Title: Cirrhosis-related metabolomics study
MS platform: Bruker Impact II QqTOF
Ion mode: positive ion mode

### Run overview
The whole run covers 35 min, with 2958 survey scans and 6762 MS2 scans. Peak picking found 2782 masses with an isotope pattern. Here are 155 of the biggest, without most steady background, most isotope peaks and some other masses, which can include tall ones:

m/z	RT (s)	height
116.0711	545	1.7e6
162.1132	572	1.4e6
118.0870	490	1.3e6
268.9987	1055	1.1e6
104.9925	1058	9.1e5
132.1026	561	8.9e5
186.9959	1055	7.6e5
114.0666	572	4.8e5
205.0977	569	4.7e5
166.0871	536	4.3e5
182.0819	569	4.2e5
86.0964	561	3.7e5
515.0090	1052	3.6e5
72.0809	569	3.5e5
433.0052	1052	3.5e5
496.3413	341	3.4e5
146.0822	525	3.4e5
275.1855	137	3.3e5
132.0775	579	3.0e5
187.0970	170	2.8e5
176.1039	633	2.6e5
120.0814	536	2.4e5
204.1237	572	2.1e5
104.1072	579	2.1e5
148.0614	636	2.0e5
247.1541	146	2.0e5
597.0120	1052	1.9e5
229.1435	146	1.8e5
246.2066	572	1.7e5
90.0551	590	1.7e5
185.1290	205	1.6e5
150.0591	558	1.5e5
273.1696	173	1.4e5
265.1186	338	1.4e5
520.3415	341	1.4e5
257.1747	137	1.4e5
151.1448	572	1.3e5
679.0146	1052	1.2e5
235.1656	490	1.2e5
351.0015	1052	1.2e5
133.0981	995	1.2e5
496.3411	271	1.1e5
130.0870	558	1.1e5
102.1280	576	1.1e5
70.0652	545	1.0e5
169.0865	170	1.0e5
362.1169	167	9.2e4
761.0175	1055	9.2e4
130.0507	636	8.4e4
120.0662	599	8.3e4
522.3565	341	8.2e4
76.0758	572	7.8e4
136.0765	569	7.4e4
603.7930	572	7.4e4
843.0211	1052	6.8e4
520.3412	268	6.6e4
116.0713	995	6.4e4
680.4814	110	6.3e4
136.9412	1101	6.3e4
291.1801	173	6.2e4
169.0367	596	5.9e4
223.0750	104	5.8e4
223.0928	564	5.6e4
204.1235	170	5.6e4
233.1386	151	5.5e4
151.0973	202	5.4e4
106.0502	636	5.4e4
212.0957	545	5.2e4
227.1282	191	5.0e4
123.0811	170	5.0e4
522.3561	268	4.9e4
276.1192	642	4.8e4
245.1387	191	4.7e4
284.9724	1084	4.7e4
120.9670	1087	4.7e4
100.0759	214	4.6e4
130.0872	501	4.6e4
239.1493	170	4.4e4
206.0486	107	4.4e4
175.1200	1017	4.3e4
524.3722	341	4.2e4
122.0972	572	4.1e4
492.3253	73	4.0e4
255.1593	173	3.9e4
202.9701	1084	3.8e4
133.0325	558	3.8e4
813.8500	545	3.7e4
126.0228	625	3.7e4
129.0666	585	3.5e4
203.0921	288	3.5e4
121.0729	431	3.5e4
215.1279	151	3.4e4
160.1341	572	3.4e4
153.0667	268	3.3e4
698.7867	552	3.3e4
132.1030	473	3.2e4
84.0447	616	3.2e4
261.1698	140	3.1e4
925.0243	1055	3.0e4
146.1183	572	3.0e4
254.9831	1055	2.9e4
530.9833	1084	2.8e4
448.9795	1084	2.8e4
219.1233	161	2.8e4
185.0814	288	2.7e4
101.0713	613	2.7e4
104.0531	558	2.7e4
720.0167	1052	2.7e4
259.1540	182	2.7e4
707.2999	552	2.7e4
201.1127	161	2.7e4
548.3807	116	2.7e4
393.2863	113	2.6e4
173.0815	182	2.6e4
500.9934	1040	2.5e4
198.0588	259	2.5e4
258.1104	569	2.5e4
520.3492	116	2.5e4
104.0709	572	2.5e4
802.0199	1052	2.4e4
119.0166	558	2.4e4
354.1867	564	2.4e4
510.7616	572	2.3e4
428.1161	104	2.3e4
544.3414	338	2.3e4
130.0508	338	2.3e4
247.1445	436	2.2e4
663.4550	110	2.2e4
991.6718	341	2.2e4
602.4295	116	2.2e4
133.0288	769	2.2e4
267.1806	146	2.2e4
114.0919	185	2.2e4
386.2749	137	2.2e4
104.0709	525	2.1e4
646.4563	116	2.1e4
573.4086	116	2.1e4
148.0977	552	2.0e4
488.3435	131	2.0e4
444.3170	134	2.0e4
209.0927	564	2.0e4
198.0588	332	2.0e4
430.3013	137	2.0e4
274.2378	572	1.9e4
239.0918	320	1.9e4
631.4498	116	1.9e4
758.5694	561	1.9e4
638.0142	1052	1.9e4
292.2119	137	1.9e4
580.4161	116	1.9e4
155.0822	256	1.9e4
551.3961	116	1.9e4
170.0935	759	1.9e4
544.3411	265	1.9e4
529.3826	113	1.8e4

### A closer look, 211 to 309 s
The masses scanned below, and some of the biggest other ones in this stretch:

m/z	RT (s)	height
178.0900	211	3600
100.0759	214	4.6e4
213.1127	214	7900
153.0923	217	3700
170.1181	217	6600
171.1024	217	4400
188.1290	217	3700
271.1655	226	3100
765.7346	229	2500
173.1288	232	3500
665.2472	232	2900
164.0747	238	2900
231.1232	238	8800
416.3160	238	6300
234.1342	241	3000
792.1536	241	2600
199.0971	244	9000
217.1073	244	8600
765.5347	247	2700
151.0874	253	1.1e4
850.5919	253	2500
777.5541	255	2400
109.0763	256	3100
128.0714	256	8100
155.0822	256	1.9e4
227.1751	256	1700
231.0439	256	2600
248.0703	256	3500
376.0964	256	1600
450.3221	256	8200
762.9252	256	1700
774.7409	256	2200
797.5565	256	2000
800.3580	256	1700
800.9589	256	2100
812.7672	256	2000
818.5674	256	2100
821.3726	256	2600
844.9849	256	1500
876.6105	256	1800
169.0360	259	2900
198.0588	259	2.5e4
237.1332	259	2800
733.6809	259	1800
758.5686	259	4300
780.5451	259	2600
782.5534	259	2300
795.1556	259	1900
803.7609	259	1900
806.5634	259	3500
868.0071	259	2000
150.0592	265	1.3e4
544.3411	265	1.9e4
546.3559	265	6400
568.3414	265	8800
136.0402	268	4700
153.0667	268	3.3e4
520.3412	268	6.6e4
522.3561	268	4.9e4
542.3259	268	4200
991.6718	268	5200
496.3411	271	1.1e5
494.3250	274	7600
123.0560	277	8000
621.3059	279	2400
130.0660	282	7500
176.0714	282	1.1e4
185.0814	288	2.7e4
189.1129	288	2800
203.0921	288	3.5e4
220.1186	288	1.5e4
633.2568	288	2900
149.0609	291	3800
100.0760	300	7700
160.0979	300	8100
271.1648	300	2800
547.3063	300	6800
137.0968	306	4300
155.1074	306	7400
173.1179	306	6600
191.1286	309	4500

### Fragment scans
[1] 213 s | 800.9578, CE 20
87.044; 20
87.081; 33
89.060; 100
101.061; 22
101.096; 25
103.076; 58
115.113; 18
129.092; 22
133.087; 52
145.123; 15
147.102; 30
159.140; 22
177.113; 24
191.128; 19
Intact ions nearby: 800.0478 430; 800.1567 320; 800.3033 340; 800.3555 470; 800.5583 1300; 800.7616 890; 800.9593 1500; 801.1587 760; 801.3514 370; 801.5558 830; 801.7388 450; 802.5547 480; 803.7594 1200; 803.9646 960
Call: Low-mass fragments fit 89.060 C4H9O2+, 87.044 C4H7O2+. Commonly read as 89.060 (polyethylene glycol unit), though other structures fit. No confident formula. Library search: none. The spectrum may be mixed.

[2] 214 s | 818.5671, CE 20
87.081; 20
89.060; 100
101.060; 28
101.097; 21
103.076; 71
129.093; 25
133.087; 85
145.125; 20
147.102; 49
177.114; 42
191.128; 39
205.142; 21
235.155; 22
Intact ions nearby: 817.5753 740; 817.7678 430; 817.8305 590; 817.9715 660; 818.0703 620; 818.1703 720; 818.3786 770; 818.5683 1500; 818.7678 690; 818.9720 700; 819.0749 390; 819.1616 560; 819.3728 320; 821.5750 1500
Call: Low-mass fragments fit 145.125 C8H17O2+, 89.060 C4H9O2+. Commonly read as 89.060 (polyethylene glycol unit), though other structures fit. No confident formula. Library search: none. The spectrum may be mixed.

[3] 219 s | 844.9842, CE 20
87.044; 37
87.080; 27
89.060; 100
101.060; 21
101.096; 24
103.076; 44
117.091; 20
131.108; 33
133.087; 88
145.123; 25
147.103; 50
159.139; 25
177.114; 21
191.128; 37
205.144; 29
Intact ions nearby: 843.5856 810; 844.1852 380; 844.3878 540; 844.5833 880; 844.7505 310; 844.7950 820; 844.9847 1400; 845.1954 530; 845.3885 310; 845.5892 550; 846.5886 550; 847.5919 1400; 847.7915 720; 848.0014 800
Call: Low-mass fragments fit 89.060 C4H9O2+, 87.044 C4H7O2+. Commonly read as 89.060 (polyethylene glycol unit), though other structures fit. No confident formula. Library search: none. The spectrum may be mixed.

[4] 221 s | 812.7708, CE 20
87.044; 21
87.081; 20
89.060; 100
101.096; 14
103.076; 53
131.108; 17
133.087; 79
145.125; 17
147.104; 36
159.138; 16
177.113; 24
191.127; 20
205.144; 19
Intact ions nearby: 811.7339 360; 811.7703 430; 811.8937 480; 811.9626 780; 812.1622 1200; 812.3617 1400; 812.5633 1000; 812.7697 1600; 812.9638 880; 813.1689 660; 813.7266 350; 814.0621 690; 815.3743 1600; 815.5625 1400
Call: Low-mass fragments fit 89.060 C4H9O2+, 87.044 C4H7O2+. Commonly read as 89.060 (polyethylene glycol unit), though other structures fit. No confident formula. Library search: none. The spectrum may be mixed.

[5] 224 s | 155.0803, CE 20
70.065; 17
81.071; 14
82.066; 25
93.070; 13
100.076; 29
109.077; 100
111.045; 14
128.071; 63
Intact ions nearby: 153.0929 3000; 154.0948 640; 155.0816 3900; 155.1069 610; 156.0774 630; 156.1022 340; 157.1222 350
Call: [M+H]+ of C7H10N2O2; best candidate, uncertain: 1-(cyanomethyl)pyrrolidine-2-carboxylic acid, N#CCN1CCCC1C(=O)O. Class: Carboxylic acids and derivatives. This scan alone may not settle the call.
Assigned peaks: m/z 70.065 C4H8N+ (C3H3NO2 lost) | m/z 81.071 C6H9+ (CH2N2O2 lost) | m/z 82.066 C5H8N+ (C2H3NO2 lost) | m/z 100.076 C5H10NO+ (C2HNO lost) | m/z 109.077 C6H9N2+ (CH2O2 lost) | m/z 111.045 C6H7O2+ (CH4N2 lost) | m/z 128.071 C6H10NO2+ (HCN lost)
Possible structures for C7H10N2O2 [M+H]+ (probability): 1-(cyanomethyl)pyrrolidine-2-carboxylic acid, N#CCN1CCCC1C(=O)O (65%) | none of these (35%)

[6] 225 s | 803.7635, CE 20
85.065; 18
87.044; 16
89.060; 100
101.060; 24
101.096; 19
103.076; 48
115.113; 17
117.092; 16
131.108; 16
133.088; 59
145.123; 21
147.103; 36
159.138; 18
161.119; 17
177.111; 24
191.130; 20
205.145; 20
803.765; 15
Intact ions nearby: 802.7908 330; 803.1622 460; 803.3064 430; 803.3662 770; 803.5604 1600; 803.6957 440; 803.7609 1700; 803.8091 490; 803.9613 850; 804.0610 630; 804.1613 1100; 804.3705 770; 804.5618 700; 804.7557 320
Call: Low-mass fragments fit 89.060 C4H9O2+, 87.044 C4H7O2+. Commonly read as 89.060 (polyethylene glycol unit), though other structures fit. No confident formula. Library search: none. The spectrum may be mixed.

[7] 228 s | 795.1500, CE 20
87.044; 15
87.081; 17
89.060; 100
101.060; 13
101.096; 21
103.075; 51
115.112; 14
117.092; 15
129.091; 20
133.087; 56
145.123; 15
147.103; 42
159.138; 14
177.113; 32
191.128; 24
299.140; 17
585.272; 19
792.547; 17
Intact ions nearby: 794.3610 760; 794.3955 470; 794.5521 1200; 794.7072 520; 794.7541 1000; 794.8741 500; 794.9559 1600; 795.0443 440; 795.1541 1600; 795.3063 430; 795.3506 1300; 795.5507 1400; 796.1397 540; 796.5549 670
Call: Low-mass fragments fit 89.060 C4H9O2+, 87.044 C4H7O2+. Commonly read as 89.060 (polyethylene glycol unit), though other structures fit. No confident formula. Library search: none. The spectrum may be mixed.

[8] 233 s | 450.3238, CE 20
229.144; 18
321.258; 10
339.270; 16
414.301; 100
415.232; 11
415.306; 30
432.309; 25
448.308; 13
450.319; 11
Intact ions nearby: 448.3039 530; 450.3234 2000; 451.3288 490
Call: [M+H]+ of C26H43NO5: Glycoursodeoxycholic acid, CC(CCC(=O)NCC(=O)O)C1CCC2C3C(O)CC4CC(O)CCC4(C)C3CCC12C, or an isomer much like it. Class: Steroids and steroid derivatives.
Assigned peaks: m/z 229.144 C12H21O4+ | m/z 321.258 C24H33+ | m/z 339.270 C24H35O+ | m/z 414.301 C26H40NO3+ (2 H2O lost) | m/z 432.309 C26H42NO4+ (H2O lost) | m/z 450.319 C26H44NO5+ precursor

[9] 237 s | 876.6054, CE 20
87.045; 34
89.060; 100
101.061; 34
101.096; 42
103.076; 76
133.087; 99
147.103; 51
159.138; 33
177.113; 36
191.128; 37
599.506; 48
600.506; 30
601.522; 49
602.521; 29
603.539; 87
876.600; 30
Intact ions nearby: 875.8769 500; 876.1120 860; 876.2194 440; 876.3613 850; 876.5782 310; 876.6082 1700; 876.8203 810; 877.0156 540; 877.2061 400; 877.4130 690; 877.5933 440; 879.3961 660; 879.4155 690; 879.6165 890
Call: Ion formula probably C46H86NO14+. The call may need more than this one scan. The spectrum may be mixed.
Assigned peaks: m/z 87.045 C4H7O2+ | m/z 89.060 C4H9O2+ | m/z 101.061 C5H9O2+ | m/z 101.096 C6H13O+ | m/z 103.076 C5H11O2+ | m/z 133.087 C6H13O3+ | m/z 147.103 C7H15O3+ | m/z 159.138 C9H19O2+ | m/z 177.113 C8H17O4+ | m/z 191.128 C9H19O4+ | m/z 601.522 C39H69O4+ | m/z 602.521 C38H68NO4+ | m/z 603.539 C39H71O4+ | m/z 876.600 C46H86NO14+ precursor

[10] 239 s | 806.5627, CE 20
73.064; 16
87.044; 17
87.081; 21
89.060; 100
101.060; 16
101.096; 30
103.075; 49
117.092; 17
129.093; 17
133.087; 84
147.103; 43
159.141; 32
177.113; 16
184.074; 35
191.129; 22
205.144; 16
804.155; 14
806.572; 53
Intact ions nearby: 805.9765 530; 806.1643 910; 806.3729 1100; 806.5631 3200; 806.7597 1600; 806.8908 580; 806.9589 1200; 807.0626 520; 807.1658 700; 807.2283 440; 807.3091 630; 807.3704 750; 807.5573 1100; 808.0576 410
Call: Low-mass fragments fit 89.060 C4H9O2+, 87.044 C4H7O2+. Commonly read as 89.060 (polyethylene glycol unit), though other structures fit. No confident formula. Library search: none. The spectrum may be mixed.

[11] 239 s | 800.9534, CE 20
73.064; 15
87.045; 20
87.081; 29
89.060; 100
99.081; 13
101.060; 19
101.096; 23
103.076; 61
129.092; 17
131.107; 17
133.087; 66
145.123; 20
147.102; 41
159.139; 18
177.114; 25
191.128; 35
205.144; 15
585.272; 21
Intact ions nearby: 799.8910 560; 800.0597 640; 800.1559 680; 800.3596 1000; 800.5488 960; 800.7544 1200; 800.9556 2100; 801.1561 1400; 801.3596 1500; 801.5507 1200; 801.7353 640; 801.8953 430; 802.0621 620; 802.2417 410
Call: Low-mass fragments fit 89.060 C4H9O2+, 87.045 C4H7O2+. Commonly read as 89.060 (polyethylene glycol unit), though other structures fit. No confident formula. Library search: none. The spectrum may be mixed.

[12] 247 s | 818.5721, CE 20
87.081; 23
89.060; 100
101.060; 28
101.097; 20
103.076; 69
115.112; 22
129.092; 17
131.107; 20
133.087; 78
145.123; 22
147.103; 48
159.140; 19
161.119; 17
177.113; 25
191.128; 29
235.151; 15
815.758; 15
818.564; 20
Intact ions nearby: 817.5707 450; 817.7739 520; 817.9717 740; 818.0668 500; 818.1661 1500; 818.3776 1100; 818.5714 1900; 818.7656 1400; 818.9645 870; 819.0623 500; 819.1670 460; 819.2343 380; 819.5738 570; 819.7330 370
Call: Low-mass fragments fit 89.060 C4H9O2+. Commonly read as 89.060 (polyethylene glycol unit), though other structures fit. No confident formula. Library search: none. The spectrum may be mixed.

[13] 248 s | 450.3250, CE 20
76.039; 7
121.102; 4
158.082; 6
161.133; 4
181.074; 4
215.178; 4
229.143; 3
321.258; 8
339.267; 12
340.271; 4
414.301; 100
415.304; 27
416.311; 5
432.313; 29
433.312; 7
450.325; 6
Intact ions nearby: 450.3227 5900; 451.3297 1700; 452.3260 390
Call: Neutral formula C26H43NO5 ([M+H]+); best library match Glycoursodeoxycholic acid, SMILES CC(CCC(=O)NCC(=O)O)C1CCC2C3C(O)CC4CC(O)CCC4(C)C3CCC12C. Could also be Glycohyodeoxycholic acid (CC(CCC(=O)NCC(=O)O)C1CCC2C3CC(O)C4CC(O)CCC4(C)C3CCC12C). (Lipids and lipid-like molecules > Steroids and steroid derivatives).
Assigned peaks: m/z 76.039 C2H6NO2+ | m/z 158.082 C7H12NO3+ | m/z 215.178 C16H23+ | m/z 321.258 C24H33+ | m/z 339.267 C24H35O+ | m/z 414.301 C26H40NO3+ (2 H2O lost) | m/z 432.313 C26H42NO4+ (H2O lost) | m/z 450.325 C26H44NO5+ precursor

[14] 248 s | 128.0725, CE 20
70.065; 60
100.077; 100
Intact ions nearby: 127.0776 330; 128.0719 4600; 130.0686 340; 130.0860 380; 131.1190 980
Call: This mass peaks at the same time as that of scan 5, whose fragments include this mass, so it may be a piece broken off in the ion source. Going by this scan only: The ion is C6H10NO2+. May be an in-source fragment.
Assigned peaks: m/z 70.065 C4H8N+ (C2H2O2 lost) | m/z 100.077 C5H10NO+ (CO lost)

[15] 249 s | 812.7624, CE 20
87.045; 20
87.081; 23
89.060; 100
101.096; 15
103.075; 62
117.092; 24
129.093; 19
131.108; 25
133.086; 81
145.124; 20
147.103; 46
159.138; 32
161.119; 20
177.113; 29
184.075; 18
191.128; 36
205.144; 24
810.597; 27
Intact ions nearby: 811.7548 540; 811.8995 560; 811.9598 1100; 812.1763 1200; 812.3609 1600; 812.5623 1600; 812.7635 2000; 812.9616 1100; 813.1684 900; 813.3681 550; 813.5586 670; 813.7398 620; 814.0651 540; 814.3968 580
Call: Low-mass fragments fit 89.060 C4H9O2+, 87.045 C4H7O2+. Commonly read as 89.060 (polyethylene glycol unit), though other structures fit. No confident formula. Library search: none. The spectrum may be mixed.

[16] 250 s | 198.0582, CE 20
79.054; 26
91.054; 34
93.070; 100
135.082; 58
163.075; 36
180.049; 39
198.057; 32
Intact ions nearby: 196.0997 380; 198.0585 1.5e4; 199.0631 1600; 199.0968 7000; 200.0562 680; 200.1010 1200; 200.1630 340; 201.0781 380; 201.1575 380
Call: Ion formula probably C9H12NO2S+.
Assigned peaks: m/z 79.054 C6H7+ | m/z 91.054 C7H7+ | m/z 93.070 C7H9+ | m/z 135.082 C9H11O+ (HNOS lost) | m/z 180.049 C9H10NOS+ (H2O lost) | m/z 198.057 C9H12NO2S+ precursor

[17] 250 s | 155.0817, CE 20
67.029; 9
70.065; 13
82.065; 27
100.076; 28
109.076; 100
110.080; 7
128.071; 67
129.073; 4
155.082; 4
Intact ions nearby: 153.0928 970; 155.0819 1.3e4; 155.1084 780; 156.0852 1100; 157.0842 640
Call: Likely 1-(cyanomethyl)pyrrolidine-2-carboxylic acid, N#CCN1CCCC1C(=O)O (C7H10N2O2, [M+H]+). Class: Carboxylic acids and derivatives.
Assigned peaks: m/z 67.029 C3H3N2+ (C4H8O2 lost) | m/z 70.065 C4H8N+ pyrrolinium (proline/pyrrolidine immonium) | m/z 82.065 C5H8N+ (C2H3NO2 lost) | m/z 100.076 C5H10NO+ (C2HNO lost) | m/z 109.076 C6H9N2+ (CH2O2 lost) | m/z 128.071 C6H10NO2+ (HCN lost) | m/z 155.082 C7H11N2O2+ precursor
Possible structures for C7H10N2O2 [M+H]+ (probability): 1-(cyanomethyl)pyrrolidine-2-carboxylic acid, N#CCN1CCCC1C(=O)O (72%) | none of these (28%)

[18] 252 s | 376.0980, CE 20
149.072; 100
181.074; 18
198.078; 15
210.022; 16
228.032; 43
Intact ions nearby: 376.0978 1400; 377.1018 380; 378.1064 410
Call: C17H17N3O5S, [M+H]+, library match (level 2). SMILES COc1ccc2[nH]c(S(=O)Cc3ncc(C(=O)O)c(OC)c3C)nc2c1.
Assigned peaks: m/z 149.072 C8H9N2O+ from *c1nc2cc(OC)ccc2[nH]1

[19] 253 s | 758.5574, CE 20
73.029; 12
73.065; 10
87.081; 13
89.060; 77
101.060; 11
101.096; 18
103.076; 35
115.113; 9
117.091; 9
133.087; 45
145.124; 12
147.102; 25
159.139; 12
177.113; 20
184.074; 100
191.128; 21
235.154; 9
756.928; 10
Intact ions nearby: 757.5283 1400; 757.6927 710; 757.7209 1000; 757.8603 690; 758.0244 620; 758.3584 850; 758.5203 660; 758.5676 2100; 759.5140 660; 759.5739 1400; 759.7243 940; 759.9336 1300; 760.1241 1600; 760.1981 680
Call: Low-mass fragments fit 89.060 C4H9O2+, 73.029 C3H5O2+. Commonly read as 89.060 (polyethylene glycol unit), though other structures fit. No confident formula. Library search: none.

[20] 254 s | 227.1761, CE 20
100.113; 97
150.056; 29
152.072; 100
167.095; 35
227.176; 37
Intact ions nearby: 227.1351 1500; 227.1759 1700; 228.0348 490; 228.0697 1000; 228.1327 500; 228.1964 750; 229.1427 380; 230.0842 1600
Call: The ion is C12H23N2O2+. This scan alone may not settle the call.
Assigned peaks: m/z 100.113 C6H14N+ | m/z 227.176 C12H23N2O2+ precursor
Possible structures (probability): 1,8-diazacyclotetradeca-7,14-diene-7,14-diol, OC1=NCCCCCC(O)=NCCCCC1 as [M+H]+ (29%) | N-(6-aminohexanoyl)-6-aminohexanoic acid, NCCCCCC(=O)NCCCCCC(=O)O as [M+H-H2O]+ (14%) | 6-(3,4,5,6-tetrahydro-2H-azepin-7-ylamino)hexanoic acid, O=C(O)CCCCCNC1=NCCCCC1 as [M+H]+ (8%) | none of these (49%)

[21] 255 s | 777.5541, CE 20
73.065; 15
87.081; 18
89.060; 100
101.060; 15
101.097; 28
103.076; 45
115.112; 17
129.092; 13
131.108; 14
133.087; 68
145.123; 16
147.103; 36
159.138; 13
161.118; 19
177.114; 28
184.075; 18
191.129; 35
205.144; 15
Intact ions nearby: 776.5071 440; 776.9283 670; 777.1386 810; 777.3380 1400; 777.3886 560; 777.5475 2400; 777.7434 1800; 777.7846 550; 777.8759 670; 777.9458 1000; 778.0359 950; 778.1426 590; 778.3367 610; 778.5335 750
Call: Low-mass fragments fit 89.060 C4H9O2+. Commonly read as 89.060 (polyethylene glycol unit), though other structures fit. No confident formula. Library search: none. The spectrum may be mixed.

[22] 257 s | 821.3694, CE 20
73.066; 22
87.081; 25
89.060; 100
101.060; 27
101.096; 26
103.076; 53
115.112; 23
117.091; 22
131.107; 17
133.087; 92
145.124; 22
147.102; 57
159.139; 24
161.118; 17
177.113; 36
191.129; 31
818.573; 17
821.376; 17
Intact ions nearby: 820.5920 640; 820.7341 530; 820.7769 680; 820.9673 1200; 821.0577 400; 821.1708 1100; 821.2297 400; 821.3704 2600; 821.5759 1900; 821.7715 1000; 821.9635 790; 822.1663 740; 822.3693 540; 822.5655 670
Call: Low-mass fragments fit 89.060 C4H9O2+. Commonly read as 89.060 (polyethylene glycol unit), though other structures fit. No confident formula. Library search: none. The spectrum may be mixed.

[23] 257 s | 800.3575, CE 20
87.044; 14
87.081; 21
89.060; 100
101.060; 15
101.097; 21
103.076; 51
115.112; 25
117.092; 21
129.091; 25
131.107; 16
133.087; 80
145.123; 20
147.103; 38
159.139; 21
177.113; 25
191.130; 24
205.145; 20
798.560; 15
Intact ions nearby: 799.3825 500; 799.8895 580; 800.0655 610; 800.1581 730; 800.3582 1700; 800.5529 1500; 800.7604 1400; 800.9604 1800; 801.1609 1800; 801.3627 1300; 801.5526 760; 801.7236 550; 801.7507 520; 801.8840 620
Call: Low-mass fragments fit 89.060 C4H9O2+, 87.044 C4H7O2+. Commonly read as 89.060 (polyethylene glycol unit), though other structures fit. No confident formula. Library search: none. The spectrum may be mixed.

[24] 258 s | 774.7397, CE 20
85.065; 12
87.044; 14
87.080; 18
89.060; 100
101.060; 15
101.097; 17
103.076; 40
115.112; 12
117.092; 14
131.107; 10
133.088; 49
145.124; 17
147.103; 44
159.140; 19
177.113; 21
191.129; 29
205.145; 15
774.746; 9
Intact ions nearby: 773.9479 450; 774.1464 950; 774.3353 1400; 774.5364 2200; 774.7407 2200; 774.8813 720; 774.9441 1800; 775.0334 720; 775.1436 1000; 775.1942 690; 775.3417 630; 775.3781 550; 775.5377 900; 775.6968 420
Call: Low-mass fragments fit 89.060 C4H9O2+, 87.044 C4H7O2+. Commonly read as 89.060 (polyethylene glycol unit), though other structures fit. No confident formula. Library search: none. The spectrum may be mixed.

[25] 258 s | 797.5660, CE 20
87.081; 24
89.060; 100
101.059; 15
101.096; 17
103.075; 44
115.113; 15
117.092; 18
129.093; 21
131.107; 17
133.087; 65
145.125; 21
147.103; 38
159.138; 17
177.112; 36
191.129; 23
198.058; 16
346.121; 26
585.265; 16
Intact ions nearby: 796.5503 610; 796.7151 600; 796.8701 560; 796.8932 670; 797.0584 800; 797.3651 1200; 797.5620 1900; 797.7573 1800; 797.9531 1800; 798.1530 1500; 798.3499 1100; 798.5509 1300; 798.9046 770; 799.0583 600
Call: Low-mass fragments fit 145.125 C8H17O2+, 89.060 C4H9O2+. Commonly read as 89.060 (polyethylene glycol unit), though other structures fit. No confident formula. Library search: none. The spectrum may be mixed.

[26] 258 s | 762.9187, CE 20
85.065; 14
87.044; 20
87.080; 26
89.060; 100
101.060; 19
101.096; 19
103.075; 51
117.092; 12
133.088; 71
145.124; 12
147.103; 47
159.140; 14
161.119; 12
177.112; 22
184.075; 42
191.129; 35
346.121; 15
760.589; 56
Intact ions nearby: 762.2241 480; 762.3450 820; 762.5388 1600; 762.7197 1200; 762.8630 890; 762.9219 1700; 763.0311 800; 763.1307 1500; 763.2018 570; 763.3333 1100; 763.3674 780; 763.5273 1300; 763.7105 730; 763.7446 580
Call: Low-mass fragments fit 159.140 C9H19O2+, 89.060 C4H9O2+, 87.044 C4H7O2+. Commonly read as 89.060 (polyethylene glycol unit), though other structures fit. No confident formula. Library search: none. The spectrum may be mixed.

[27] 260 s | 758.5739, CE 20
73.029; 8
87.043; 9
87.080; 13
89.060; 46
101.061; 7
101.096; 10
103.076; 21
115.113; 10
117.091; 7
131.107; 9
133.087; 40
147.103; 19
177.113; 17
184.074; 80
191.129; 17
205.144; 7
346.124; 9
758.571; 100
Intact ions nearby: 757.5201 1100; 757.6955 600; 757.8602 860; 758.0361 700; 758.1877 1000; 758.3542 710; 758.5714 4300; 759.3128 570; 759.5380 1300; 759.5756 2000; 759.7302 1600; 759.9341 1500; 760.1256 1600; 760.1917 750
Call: Level 3: PC 34:2 | C42H80NO8P | [M+H]+.
Assigned peaks: m/z 73.029 C3H5O2+ | m/z 87.043 C4H7O2+ | m/z 87.080 C5H11O+ | m/z 101.061 C5H9O2+ | m/z 101.096 C6H13O+ | m/z 103.076 C5H11O2+ | m/z 115.113 C7H15O+ | m/z 117.091 C6H13O2+ | m/z 131.107 C7H15O2+ | m/z 147.103 C7H15O3+ | m/z 184.074 C5H15NO4P+ | m/z 191.129 C9H19O4+ | m/z 205.144 C10H21O4+ | m/z 758.571 C42H81NO8P+ precursor

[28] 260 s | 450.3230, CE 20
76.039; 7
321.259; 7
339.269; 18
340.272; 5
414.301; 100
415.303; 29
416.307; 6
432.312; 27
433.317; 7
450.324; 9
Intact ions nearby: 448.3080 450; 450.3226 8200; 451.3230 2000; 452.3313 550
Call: [M+H]+ of Glycoursodeoxycholic acid (C26H43NO5); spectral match. CC(CCC(=O)NCC(=O)O)C1CCC2C3C(O)CC4CC(O)CCC4(C)C3CCC12C Alternative with the same formula: Glycohyodeoxycholic acid (CC(CCC(=O)NCC(=O)O)C1CCC2C3CC(O)C4CC(O)CCC4(C)C3CCC12C). Compound class: Steroids and steroid derivatives.
Assigned peaks: m/z 76.039 C2H6NO2+ | m/z 321.259 C24H33+ | m/z 339.269 C24H35O+ | m/z 414.301 C26H40NO3+ (2 H2O lost) | m/z 432.312 C26H42NO4+ (H2O lost) | m/z 450.324 C26H44NO5+ precursor

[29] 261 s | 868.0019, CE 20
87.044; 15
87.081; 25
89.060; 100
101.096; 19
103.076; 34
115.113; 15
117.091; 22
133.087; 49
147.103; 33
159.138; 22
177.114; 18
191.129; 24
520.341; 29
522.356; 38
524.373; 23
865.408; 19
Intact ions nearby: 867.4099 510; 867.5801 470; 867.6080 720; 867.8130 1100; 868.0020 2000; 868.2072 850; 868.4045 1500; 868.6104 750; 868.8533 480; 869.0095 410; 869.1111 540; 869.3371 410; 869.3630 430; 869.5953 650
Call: Low-mass fragments fit 89.060 C4H9O2+, 87.044 C4H7O2+. Commonly read as 89.060 (polyethylene glycol unit), though other structures fit. No confident formula. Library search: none. The spectrum may be mixed.

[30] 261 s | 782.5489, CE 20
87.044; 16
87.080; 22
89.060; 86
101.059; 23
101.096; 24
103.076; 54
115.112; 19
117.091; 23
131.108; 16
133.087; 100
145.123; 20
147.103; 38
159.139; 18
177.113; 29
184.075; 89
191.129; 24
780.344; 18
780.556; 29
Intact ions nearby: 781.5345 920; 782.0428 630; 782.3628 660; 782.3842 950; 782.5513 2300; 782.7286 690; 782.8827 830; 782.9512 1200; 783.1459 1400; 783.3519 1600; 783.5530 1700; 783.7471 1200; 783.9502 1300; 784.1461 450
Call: Low-mass fragments fit 89.060 C4H9O2+, 87.044 C4H7O2+. Commonly read as 89.060 (polyethylene glycol unit), though other structures fit. No confident formula. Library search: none. The spectrum may be mixed.

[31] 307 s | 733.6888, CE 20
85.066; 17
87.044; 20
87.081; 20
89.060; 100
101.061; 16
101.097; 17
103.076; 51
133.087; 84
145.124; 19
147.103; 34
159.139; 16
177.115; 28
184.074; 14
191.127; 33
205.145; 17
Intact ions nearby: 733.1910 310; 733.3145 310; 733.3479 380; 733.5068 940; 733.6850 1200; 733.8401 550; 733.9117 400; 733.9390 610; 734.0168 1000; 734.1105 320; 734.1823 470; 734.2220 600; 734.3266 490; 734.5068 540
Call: Low-mass fragments fit 89.060 C4H9O2+, 87.044 C4H7O2+. Commonly read as 89.060 (polyethylene glycol unit), though other structures fit. No confident formula. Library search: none. The spectrum may be mixed.

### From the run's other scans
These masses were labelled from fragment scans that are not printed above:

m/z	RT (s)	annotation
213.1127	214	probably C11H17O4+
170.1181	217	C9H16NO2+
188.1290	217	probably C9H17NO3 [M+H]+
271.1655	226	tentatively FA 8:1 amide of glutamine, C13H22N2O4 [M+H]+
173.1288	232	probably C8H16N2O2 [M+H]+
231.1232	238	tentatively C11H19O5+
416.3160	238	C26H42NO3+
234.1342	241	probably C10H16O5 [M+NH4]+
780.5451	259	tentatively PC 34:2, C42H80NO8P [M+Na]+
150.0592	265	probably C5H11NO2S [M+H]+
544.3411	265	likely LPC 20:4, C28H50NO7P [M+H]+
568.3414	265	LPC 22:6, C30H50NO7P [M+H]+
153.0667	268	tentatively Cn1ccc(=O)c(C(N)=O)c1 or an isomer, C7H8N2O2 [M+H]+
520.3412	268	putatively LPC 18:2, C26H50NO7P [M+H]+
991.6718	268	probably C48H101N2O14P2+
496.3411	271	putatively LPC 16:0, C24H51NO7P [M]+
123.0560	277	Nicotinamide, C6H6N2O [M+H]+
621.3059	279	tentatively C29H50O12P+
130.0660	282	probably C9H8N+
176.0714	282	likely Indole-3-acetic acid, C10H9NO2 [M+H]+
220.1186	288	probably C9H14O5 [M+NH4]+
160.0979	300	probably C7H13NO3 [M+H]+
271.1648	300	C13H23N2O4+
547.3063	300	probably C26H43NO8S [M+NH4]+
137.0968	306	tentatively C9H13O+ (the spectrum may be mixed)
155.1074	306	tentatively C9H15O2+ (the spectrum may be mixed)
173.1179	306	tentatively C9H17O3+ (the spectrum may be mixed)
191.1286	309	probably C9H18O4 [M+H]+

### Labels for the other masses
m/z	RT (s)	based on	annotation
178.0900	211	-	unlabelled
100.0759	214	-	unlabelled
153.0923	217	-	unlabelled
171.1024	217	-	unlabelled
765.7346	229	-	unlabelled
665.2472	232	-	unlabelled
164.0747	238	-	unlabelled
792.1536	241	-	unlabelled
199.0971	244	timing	probably [M+H-H2O]+ of the molecule that gives 234.1342 (C10H16O5)
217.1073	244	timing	probably [M+H]+ of the molecule that gives 234.1342 (C10H16O5)
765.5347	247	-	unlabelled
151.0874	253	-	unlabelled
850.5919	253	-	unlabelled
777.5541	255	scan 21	unlabelled
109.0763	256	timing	probably an in-source fragment of the molecule that gives 155.0822 (likely 1-(cyanomethyl)pyrrolidine-2-carboxylic acid)
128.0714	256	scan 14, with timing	C6H10NO2+, probably an in-source fragment of the molecule that gives 155.0822 (likely 1-(cyanomethyl)pyrrolidine-2-carboxylic acid)
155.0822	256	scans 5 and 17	likely 1-(cyanomethyl)pyrrolidine-2-carboxylic acid, C7H10N2O2 [M+H]+
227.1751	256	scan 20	probably C12H23N2O2+
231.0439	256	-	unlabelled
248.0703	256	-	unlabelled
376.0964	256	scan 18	putatively COc1ccc2[nH]c(S(=O)Cc3ncc(C(=O)O)c(OC)c3C)nc2c1, C17H17N3O5S [M+H]+
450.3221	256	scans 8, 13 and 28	Glycoursodeoxycholic acid or an isomer, C26H43NO5 [M+H]+
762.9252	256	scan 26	unlabelled
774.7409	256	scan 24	unlabelled
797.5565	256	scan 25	unlabelled
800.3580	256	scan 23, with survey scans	probably an isotope peak of 798.3553
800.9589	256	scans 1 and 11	unlabelled
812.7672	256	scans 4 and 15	unlabelled
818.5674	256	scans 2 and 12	unlabelled
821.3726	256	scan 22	unlabelled
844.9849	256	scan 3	unlabelled
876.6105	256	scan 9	tentatively C46H86NO14+ (the spectrum may be mixed)
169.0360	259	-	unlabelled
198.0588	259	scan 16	tentatively C9H12NO2S+
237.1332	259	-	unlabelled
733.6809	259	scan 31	unlabelled
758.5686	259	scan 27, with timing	probably [M+H]+ of the molecule that gives 780.5451 (tentatively PC 34:2)
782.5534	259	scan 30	unlabelled
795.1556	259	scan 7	unlabelled
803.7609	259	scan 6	unlabelled
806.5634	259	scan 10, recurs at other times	unlabelled (perhaps background, or a peak's tail)
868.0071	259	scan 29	unlabelled
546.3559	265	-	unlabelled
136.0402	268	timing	probably [M+H-NH3]+ of the molecule that gives 153.0667 (tentatively Cn1ccc(=O)c(C(N)=O)c1 or an isomer)
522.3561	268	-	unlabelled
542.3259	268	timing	probably [M+Na]+ of the molecule that gives 520.3412 (putatively LPC 18:2)
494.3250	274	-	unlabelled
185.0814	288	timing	probably [M+H-H2O]+ of the molecule that gives 220.1186 (C9H14O5)
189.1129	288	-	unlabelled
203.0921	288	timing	probably [M+H]+ of the molecule that gives 220.1186 (C9H14O5)
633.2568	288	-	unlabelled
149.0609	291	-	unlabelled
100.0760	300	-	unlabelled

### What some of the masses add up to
- At 241 s, 3 masses probably come from one molecule, C10H16O5: 234.1342 [M+NH4]+, 217.1073 [M+H]+ and 199.0971 [M+H-H2O]+.
- At 256 s, 3 masses probably come from one molecule, likely 1-(cyanomethyl)pyrrolidine-2-carboxylic acid (C7H10N2O2): 155.0822 [M+H]+, 109.0763 fragment and 128.0714 fragment.
- At 259 s, 2 masses probably come from one molecule, tentatively PC 34:2 (C42H80NO8P): 780.5451 [M+Na]+ and 758.5686 [M+H]+.
- At 268 s, 2 masses probably come from one molecule, putatively LPC 18:2 (C26H50NO7P): 520.3412 [M+H]+ and 542.3259 [M+Na]+.
- At 268 s, 2 masses probably come from one molecule, tentatively Cn1ccc(=O)c(C(N)=O)c1 or an isomer (C7H8N2O2): 153.0667 [M+H]+ and 136.0402 [M+H-NH3]+.
- At 288 s, 3 masses probably come from one molecule, C9H14O5: 220.1186 [M+NH4]+, 203.0921 [M+H]+ and 185.0814 [M+H-H2O]+.